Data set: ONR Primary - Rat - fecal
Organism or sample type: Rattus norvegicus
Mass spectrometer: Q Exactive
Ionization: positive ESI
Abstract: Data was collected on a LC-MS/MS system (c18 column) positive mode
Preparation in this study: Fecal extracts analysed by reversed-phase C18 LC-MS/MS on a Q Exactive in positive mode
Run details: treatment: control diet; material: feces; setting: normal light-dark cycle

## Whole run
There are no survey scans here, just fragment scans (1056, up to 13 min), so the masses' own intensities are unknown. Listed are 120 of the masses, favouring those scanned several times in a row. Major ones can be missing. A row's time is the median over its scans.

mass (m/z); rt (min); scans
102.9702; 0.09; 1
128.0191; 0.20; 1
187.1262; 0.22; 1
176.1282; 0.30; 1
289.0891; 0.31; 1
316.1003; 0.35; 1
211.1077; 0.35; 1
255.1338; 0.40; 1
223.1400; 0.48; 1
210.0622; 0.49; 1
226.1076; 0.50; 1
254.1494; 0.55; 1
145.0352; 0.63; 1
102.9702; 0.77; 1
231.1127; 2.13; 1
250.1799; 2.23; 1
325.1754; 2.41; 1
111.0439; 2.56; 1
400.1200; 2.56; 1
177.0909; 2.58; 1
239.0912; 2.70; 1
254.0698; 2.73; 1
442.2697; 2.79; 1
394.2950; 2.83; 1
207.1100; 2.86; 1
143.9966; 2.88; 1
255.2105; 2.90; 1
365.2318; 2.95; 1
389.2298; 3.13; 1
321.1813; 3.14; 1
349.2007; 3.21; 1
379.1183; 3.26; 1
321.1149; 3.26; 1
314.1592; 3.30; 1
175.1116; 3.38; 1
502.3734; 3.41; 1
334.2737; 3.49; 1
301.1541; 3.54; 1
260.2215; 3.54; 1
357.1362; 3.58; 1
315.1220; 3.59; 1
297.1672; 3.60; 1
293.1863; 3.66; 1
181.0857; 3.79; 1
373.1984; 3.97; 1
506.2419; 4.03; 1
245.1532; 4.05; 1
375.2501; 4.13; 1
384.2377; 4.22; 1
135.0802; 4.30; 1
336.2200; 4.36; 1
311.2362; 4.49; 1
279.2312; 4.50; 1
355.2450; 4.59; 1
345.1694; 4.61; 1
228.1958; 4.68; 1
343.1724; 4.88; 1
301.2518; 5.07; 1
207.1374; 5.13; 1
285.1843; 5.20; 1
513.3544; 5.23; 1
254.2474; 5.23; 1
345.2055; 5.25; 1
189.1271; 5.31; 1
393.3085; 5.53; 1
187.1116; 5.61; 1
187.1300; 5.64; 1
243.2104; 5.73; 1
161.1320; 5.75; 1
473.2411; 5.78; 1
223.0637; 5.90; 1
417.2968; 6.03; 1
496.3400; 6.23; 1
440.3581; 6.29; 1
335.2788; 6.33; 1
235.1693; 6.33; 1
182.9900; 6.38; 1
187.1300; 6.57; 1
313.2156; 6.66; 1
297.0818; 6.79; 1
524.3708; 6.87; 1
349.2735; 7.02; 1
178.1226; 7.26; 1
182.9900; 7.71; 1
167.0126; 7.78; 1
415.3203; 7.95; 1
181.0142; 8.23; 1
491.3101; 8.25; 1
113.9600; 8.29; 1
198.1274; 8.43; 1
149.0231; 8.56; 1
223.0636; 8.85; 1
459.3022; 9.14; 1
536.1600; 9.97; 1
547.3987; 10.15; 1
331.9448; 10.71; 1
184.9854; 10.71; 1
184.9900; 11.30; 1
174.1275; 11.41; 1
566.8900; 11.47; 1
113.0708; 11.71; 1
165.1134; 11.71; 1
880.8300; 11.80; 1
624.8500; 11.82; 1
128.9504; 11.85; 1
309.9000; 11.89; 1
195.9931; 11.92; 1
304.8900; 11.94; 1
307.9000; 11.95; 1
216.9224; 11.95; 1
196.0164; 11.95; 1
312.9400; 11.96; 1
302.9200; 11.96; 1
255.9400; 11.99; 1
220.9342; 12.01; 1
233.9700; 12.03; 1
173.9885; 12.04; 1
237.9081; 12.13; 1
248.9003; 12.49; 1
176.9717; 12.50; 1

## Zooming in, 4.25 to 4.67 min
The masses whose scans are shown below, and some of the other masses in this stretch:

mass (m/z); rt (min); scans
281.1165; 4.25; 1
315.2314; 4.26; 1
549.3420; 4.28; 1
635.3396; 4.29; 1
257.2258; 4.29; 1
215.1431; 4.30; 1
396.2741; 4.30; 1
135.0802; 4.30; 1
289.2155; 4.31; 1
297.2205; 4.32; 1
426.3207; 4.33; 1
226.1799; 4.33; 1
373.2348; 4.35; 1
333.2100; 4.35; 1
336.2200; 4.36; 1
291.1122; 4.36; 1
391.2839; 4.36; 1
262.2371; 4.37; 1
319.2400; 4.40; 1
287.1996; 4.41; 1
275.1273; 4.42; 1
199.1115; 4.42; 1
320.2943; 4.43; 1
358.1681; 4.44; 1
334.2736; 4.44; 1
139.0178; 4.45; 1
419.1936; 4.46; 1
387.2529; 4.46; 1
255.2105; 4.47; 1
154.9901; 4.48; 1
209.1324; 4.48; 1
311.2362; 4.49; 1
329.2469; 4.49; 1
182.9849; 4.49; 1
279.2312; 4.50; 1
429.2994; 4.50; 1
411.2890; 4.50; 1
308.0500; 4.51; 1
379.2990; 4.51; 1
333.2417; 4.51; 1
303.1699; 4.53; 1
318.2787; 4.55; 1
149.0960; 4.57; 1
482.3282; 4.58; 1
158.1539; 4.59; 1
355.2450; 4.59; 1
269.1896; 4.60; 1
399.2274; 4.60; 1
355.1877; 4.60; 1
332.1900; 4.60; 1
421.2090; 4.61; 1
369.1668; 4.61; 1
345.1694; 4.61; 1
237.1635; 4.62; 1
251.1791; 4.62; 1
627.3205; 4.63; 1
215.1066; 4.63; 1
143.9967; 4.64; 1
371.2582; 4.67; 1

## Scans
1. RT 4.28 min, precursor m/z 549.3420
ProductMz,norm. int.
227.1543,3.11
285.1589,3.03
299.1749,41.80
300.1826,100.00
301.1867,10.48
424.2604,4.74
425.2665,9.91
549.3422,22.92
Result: Ion formula probably C32H45N4O4+. This scan alone may not settle the call.
Fragment ions:
  549.3422: C32H45N4O4+ precursor
  424.2604: C25H34N3O3+ (loss of C7H11NO)
  300.1826: C18H24N2O2+•
  299.1749: C18H23N2O2+

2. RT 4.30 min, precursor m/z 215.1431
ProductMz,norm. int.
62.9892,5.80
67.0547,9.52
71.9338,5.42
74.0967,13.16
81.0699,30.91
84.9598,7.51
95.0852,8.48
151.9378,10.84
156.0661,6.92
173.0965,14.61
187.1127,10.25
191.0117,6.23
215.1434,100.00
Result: Ion formula probably C15H19O+.
Fragment ions:
  215.1434: C15H19O+ precursor
  187.1127: C13H15O+ (loss of C2H4)
  173.0965: C12H13O+ (loss of C3H6)
  95.0852: C7H11+ (loss of C8H8O)
  81.0699: C6H9+ (loss of C9H10O)
  67.0547: C5H7+ (loss of C10H12O)

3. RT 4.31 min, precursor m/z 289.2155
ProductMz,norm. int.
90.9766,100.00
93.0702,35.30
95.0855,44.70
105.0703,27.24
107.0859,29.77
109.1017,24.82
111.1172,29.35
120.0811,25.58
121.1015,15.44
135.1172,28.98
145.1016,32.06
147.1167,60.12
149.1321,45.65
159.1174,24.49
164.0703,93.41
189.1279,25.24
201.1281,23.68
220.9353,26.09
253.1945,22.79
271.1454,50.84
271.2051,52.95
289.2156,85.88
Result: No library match. No formula scored well. Losses from the precursor: H2O to 271.2051, 2 H2O to 253.1945. By mass alone: 159.1174 C12H15+, 149.1321 C11H17+, 147.1167 C11H15+, 145.1016 C11H13+, 135.1172 C10H15+, 121.1015 C9H13+, 111.1172 C8H15+, 109.1017 C8H13+, 107.0859 C8H11+, 105.0703 C8H9+, 95.0855 C7H11+, 93.0702 C7H9+.

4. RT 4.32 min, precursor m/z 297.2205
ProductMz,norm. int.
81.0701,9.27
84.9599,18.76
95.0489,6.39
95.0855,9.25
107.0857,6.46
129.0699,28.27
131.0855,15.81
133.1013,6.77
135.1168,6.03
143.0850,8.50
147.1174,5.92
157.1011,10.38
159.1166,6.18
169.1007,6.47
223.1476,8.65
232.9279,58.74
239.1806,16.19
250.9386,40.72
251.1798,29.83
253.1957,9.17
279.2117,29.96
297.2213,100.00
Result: Ion formula probably C21H29O+.
Chance of each structure:
  C=C1CC2C3CC=C4C=C(C)CCC4C3CCC2(CC)C1=O as [M+H]+: 0.21
  CC12CCC=CC1=CCC1C2CCC2(C)C(=CC=O)CCC12 as [M+H]+: 0.13
  16-Dehydropregnenolone, CC(=O)C1=CCC2C3CC=C4CC(O)CCC4(C)C3CCC12C as [M+H-H2O]+: 0.10
  17alpha-hydroxypregnenolone, CC(=O)C1(O)CCC2C3CC=C4CC(O)CCC4(C)C3CCC21C as [M+H-2H2O]+: 0.09
  other: 0.47
Fragment ions:
  297.2213: C21H29O+ precursor
  279.2117: C21H27+ (loss of H2O)
  253.1957: C19H25+ (loss of C2H4O)
  251.1798: C19H23+ (loss of C2H6O)
  239.1806: C18H23+ (loss of C3H6O)
  223.1476: C17H19+ (loss of C4H10O)
  169.1007: C13H13+ (loss of C8H16O)
  159.1166: C12H15+ (loss of C9H14O)
  157.1011: C12H13+ (loss of C9H16O)
  147.1174: C11H15+ (loss of C10H14O)
  143.0850: C11H11+ (loss of C10H18O)
  135.1168: C10H15+ (loss of C11H14O)
  133.1013: C10H13+ (loss of C11H16O)
  131.0855: C10H11+ (loss of C11H18O)
  129.0699: C10H9+ (loss of C11H20O)
  107.0857: C8H11+ (loss of C13H18O)
  95.0855: C7H11+
  95.0489: C6H7O+
  81.0701: C6H9+

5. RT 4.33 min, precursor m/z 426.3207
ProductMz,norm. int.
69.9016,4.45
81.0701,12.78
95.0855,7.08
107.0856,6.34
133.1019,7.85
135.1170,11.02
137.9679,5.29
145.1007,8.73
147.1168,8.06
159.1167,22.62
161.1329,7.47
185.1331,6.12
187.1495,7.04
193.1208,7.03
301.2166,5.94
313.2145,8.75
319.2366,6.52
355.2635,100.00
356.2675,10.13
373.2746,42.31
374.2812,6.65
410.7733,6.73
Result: [M+NH4]+ of C24H40O5; best candidate, uncertain: Muricholic acid, CC(CCC(=O)O)C1CCC2C3C(O)C(O)C4CC(O)CCC4(C)C3CCC12C.
Chance of each structure for C24H40O5 [M+NH4]+:
  Muricholic acid, CC(CCC(=O)O)C1CCC2C3C(O)C(O)C4CC(O)CCC4(C)C3CCC12C: 0.69
  CC(CCC(=O)O)C1CCC2C3C(O)CC4CC(O)CCC4(C)C3C(O)CC12C: 0.05
  other: 0.26
Fragment ions:
  373.2746: C24H37O3+ (loss of 2 H2O + NH3)
  355.2635: C24H35O2+
  185.1331: C14H17+
  161.1329: C12H17+
  159.1167: C12H15+
  147.1168: C11H15+
  145.1007: C11H13+
  135.1170: C10H15+
  133.1019: C10H13+
  107.0856: C8H11+
  95.0855: C7H11+
  81.0701: C6H9+

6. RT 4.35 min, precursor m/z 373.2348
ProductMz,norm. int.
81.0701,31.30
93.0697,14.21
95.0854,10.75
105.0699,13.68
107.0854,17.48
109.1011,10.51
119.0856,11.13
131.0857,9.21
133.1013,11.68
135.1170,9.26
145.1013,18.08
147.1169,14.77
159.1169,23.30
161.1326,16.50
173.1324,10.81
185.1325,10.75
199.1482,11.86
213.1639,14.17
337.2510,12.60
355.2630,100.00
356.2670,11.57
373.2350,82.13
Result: Ion formula probably C21H34NaO4+.
Chance of each structure for C21H34O4 [M+Na]+:
  Tetrahydrocorticosterone, CC12CC(O)C3C(CCC4CC(O)CCC43C)C1CCC2C(=O)CO: 0.38
  other: 0.62
Fragment ions:
  373.2350: C21H34NaO4+ precursor
  213.1639: C16H21+
  199.1482: C15H19+
  185.1325: C14H17+
  173.1324: C13H17+
  161.1326: C12H17+
  159.1169: C12H15+
  147.1169: C11H15+
  145.1013: C11H13+
  135.1170: C10H15+
  133.1013: C10H13+
  131.0857: C10H11+
  119.0856: C9H11+
  109.1011: C8H13+
  107.0854: C8H11+
  105.0699: C8H9+
  95.0854: C7H11+
  93.0697: C7H9+
  81.0701: C6H9+

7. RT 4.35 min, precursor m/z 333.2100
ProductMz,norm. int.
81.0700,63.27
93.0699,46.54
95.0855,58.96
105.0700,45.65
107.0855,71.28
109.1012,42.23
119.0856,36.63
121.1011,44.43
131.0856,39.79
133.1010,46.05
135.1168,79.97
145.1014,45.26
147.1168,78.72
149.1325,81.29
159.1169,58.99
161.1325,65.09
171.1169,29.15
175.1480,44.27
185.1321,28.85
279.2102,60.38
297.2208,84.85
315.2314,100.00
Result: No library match. No formula scored well. By mass alone: 171.1169 C13H15+, 161.1325 C12H17+, 159.1169 C12H15+, 149.1325 C11H17+, 147.1168 C11H15+, 145.1014 C11H13+, 135.1168 C10H15+, 133.1010 C10H13+, 131.0856 C10H11+, 121.1011 C9H13+, 119.0856 C9H11+, 109.1012 C8H13+, 107.0855 C8H11+, 105.0700 C8H9+, 95.0855 C7H11+, 93.0699 C7H9+, 81.0700 C6H9+.

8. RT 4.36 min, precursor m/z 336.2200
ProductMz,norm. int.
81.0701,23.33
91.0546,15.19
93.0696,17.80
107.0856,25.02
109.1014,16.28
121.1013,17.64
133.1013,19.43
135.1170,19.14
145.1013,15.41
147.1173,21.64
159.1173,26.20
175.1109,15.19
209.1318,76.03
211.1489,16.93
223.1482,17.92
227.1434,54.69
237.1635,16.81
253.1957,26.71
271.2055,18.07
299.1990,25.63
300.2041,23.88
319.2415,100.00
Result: Likely calcium adduct ion: CaC18H34NO2+.

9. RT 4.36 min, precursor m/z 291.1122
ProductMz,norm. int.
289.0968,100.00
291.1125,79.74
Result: Ion formula probably C18H15N2O2+. This scan alone may not settle the call.

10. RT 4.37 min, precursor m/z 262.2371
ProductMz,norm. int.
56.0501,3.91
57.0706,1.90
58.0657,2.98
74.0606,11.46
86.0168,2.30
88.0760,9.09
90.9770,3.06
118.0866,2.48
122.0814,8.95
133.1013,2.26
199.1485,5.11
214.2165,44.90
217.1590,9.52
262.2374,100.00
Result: Tentatively N,N-bis(2-hydroxyethyl)decan-1-amine oxide, CCCCCCCCCC[N+]([O-])(CCO)CCO or a related isomer (C14H31NO3, [M+H]+).
Fragment ions:
  262.2374: C14H32NO3+ precursor
  214.2165: C13H28NO+ (loss of CH4O2)
  133.1013: C10H13+
  122.0814: C4H12NO3+ (loss of C10H20)
  118.0866: C5H12NO2+ (loss of C9H20O)
  88.0760: C4H10NO+ (loss of C10H22O2)
  74.0606: C3H8NO+ (loss of C11H24O2)
  58.0657: C3H8N+
  57.0706: C4H9+
  56.0501: C3H6N+

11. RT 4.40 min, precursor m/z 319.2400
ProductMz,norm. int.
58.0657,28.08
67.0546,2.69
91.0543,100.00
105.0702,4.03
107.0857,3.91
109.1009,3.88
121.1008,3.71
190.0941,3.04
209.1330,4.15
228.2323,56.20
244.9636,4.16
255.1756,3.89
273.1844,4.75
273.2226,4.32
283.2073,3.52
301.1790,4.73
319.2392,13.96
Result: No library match. No formula scored well. By mass alone: 91.0543 C7H7+, 58.0657 C3H8N+.

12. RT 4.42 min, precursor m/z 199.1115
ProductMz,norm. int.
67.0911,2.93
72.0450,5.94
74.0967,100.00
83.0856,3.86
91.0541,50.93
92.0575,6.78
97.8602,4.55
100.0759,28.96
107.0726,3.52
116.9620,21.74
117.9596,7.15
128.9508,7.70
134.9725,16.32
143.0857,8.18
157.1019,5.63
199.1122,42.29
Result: The ion is C14H15O+. This scan alone may not settle the call. Much of the strong signal is not assigned to this ion.

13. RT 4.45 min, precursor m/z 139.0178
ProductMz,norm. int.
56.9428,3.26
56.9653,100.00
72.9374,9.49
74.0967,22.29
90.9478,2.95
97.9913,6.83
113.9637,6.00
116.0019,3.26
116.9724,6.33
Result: Likely inorganic or metal-containing ion.

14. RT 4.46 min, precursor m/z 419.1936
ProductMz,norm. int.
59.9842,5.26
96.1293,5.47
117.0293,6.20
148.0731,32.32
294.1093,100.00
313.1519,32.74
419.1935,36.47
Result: Ion C23H28N2NaO4+, likely [M+Na]+ of C23H28N2O4; structure open.
Fragment ions:
  419.1935: C23H28N2NaO4+ precursor
  313.1519: C16H22N2NaO3+ (loss of C7H6O)
  294.1093: C16H17NNaO3+ (loss of C7H11NO)
  148.0731: C7H11NNaO+
  117.0293: C3H5N2O3+

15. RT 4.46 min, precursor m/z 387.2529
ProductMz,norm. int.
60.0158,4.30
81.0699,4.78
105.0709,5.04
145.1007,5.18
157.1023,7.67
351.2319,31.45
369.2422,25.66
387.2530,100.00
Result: [M+H]+ of C24H34O4; best candidate, uncertain: Bufalin, CC12CCC(O)CC1CCC1C2CCC2(C)C(c3ccc(=O)oc3)CCC12O. Class: Steroids and steroid derivatives.
Chance of each structure:
  Bufalin, CC12CCC(O)CC1CCC1C2CCC2(C)C(c3ccc(=O)oc3)CCC12O as [M+H]+: 0.50
  3alpha,12alpha-Dihydroxy-6-oxo-5beta-chol-7-en-24-oic Acid, CC(CCC(=O)O)C1CCC2C3=CC(=O)C4CC(O)CCC4(C)C3CC(O)C21C as [M+H-H2O]+: 0.07
  2beta,3beta-Dihydroxy-6-oxo-5alpha-chol-7-en-24-oic acid, CC(CCC(=O)O)C1CCC2C3=CC(=O)C4CC(O)C(O)CC4(C)C3CCC21C as [M+H-H2O]+: 0.03
  other: 0.40
Fragment ions:
  387.2530: C24H35O4+ precursor
  369.2422: C24H33O3+ (loss of H2O)
  351.2319: C24H31O2+ (loss of 2 H2O)
  145.1007: C11H13+
  81.0699: C6H9+

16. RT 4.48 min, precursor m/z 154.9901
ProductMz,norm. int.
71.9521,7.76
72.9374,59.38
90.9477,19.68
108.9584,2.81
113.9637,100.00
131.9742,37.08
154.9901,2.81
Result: Likely inorganic or metal-containing ion.

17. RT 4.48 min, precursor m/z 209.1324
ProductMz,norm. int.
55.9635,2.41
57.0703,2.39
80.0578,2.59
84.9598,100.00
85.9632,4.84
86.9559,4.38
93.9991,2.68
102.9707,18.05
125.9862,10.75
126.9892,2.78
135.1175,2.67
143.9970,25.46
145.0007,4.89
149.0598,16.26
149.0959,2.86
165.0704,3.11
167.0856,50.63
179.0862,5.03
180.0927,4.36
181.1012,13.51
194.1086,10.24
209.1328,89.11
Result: The ion is C16H17+. Possibly formed in the source. Much of the strong signal is not assigned to this ion.

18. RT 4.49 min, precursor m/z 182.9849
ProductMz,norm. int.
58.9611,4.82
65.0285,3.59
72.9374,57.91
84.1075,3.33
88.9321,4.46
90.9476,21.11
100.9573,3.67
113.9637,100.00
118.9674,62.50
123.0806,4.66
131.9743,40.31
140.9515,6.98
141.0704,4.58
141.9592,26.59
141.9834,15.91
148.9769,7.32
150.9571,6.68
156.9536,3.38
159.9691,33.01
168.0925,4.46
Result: Likely inorganic or metal-containing ion.

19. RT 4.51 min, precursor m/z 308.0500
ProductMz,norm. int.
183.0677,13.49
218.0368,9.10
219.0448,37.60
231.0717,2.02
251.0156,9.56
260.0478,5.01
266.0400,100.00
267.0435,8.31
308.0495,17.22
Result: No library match. Formula candidates: C15H15ClNO2S+ 0.81. Top candidate: [M+H]+ of C15H14ClNO2S. If C15H15ClNO2S+: fragment formulas: 266.0400 C13H13ClNOS+, 260.0478 C14H11ClNO2+, 218.0368 C12H9ClNO+. Losses from the precursor: C2H2O to 266.0400.

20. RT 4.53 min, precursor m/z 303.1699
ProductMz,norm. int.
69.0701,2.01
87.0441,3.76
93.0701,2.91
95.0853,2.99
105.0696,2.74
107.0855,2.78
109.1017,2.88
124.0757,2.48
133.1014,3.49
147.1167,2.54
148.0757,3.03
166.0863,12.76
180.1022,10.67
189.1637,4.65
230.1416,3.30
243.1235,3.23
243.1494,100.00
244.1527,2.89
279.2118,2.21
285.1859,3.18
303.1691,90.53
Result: Tentatively CCC1=C(C)C(=O)NC1=Cc1[nH]c(C)c(CCC(=O)O)c1C or a related isomer (C17H22N2O3, [M+H]+). Class: Tetrapyrroles and derivatives.
Chance of each structure for C17H22N2O3 [M+H]+:
  CCC1=C(C)C(=O)NC1=Cc1[nH]c(C)c(CCC(=O)O)c1C: 0.29
  CCC1=C(CC)C(=Cc2[nH]cc(CCC(=O)O)c2C)NC1=O: 0.05
  CCC1=C(C)C(=O)NC1=Cc1cc(C)c(CCCC(=O)O)[nH]1: 0.04
  other: 0.62
Fragment ions:
  303.1691: C17H23N2O3+ precursor
  243.1494: C15H19N2O+ (loss of C2H4O2)
  189.1637: C14H21+ (loss of C3H2N2O3)
  180.1022: C10H14NO2+ (loss of C7H9NO)
  166.0863: C9H12NO2+ (loss of C8H11NO)

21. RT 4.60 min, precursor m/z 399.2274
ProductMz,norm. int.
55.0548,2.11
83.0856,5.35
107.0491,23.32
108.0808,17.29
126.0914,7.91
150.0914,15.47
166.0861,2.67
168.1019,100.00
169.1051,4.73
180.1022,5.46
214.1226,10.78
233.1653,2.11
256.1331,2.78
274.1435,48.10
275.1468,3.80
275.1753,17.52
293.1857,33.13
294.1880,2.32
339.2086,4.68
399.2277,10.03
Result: Ion C23H31N2O4+, likely [M+H]+ of C23H30N2O4; structure open.
Fragment ions:
  399.2277: C23H31N2O4+ precursor
  293.1857: C16H25N2O3+ (loss of C7H6O)
  275.1753: C16H23N2O2+ (loss of C7H8O2)
  274.1435: C16H20NO3+ (loss of C7H11NO)
  214.1226: C14H16NO+ (loss of C9H15NO3)
  180.1022: C10H14NO2+
  168.1019: C9H14NO2+
  150.0914: C9H12NO+
  126.0914: C7H12NO+
  108.0808: C7H10N+
  107.0491: C7H7O+
  83.0856: C6H11+

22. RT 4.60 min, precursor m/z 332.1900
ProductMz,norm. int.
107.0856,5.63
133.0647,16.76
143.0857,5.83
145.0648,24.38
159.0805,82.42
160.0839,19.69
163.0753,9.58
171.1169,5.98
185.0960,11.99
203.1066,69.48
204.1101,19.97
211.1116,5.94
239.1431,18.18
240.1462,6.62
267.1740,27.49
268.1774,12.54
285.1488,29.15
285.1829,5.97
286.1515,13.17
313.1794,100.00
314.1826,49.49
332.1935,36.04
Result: Likely calcium adduct ion: CaC18H30NO2+.

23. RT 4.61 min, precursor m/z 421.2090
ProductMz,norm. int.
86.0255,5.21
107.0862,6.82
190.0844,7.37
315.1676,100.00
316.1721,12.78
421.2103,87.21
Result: Elutes with scan 21, and together they fit one molecule, C23H30N2O4, as [M+H]+ there and [M+Na]+ here. So this ion is probably C23H30N2NaO4+.
Fragment ions:
  421.2103: C23H30N2NaO4+ precursor
  315.1676: C16H24N2NaO3+ (loss of C7H6O)
  190.0844: C9H13NNaO2+
  107.0862: C8H11+

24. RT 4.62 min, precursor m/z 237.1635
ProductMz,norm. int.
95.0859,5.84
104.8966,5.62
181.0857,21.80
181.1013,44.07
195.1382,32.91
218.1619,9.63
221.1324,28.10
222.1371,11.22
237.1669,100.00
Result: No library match. No formula scored well. Losses from the precursor: C4H8 to 181.1013. By mass alone: 95.0859 C7H11+.

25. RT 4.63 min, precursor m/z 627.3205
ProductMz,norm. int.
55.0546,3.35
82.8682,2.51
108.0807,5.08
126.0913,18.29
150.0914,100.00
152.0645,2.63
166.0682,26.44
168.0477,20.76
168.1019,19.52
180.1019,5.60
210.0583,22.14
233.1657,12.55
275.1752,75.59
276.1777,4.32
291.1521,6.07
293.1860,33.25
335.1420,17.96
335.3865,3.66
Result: Ion formula probably C33H47N4O6S+.
Fragment ions:
  293.1860: C16H25N2O3+
  291.1521: C16H23N2OS+
  275.1752: C16H23N2O2+
  233.1657: C14H21N2O+
  210.0583: C10H12NO2S+
  180.1019: C10H14NO2+
  168.1019: C9H14NO2+
  168.0477: C8H10NOS+
  166.0682: C9H12NS+
  150.0914: C9H12NO+
  126.0913: C7H12NO+
  108.0807: C7H10N+

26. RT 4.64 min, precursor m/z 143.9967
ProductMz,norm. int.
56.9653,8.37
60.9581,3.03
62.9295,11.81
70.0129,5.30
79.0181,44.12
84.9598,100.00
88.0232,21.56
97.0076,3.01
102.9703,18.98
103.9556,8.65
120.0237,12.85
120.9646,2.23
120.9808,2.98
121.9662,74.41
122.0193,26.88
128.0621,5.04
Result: Likely inorganic or metal-containing ion. This scan alone may not settle the call.

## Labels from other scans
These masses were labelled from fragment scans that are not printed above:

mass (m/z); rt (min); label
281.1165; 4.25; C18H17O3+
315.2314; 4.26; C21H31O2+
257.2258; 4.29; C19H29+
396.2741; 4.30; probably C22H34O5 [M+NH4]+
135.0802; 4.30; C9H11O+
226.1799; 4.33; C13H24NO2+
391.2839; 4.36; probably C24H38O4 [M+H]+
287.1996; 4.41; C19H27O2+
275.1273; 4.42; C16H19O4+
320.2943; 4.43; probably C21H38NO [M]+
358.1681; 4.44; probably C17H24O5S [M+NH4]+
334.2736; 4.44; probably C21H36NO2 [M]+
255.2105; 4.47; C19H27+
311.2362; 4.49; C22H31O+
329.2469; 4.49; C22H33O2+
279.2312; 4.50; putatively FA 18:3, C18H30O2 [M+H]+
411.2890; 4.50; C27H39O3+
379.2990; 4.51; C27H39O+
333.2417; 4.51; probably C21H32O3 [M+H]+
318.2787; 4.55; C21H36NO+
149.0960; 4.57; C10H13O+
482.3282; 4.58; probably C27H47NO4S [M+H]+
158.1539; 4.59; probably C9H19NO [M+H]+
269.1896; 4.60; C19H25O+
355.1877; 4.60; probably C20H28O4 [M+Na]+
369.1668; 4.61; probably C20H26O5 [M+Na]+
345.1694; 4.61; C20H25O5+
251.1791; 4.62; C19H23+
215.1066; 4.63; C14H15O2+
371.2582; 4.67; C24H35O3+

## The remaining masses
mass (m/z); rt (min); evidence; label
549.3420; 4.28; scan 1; tentatively C32H45N4O4+
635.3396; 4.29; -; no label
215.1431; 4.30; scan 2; tentatively C15H19O+
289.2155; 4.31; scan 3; no label
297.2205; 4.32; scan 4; tentatively C21H29O+
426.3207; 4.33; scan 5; tentatively Muricholic acid, C24H40O5 [M+NH4]+
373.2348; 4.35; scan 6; tentatively C21H34NaO4+
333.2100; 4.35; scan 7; no label
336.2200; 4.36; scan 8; probably a calcium adduct ion
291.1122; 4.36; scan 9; tentatively C18H15N2O2+
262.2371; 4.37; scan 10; tentatively N,N-bis(2-hydroxyethyl)decan-1-amine oxide or an isomer, C14H31NO3 [M+H]+, usually a lab contaminant
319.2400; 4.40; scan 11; no label
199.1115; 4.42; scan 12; probably C14H15O+ (the spectrum may be mixed)
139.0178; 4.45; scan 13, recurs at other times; probably an inorganic or metal-containing ion (perhaps background, or a peak's tail)
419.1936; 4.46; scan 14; probably C23H28N2O4 [M+Na]+
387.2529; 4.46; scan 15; tentatively Bufalin, C24H34O4 [M+H]+
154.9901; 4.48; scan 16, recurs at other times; probably an inorganic or metal-containing ion (perhaps background, or a peak's tail)
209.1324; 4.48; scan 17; probably C16H17+ (the spectrum may be mixed)
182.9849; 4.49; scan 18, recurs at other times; probably an inorganic or metal-containing ion (perhaps background, or a peak's tail)
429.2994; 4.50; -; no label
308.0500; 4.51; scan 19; no label
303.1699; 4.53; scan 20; tentatively CCC1=C(C)C(=O)NC1=Cc1[nH]c(C)c(CCC(=O)O)c1C or an isomer, C17H22N2O3 [M+H]+
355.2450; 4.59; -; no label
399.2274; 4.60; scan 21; probably C23H30N2O4 [M+H]+
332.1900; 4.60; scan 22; probably a calcium adduct ion
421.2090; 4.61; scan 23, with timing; probably [M+Na]+ of the molecule that gives 399.2274 (C23H30N2O4)
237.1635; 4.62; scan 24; no label
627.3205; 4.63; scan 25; tentatively C33H47N4O6S+
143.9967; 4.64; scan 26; probably an inorganic or metal-containing ion

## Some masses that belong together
- At 4.60 min, 2 masses probably come from one molecule, C23H30N2O4: 399.2274 [M+H]+ and 421.2090 [M+Na]+.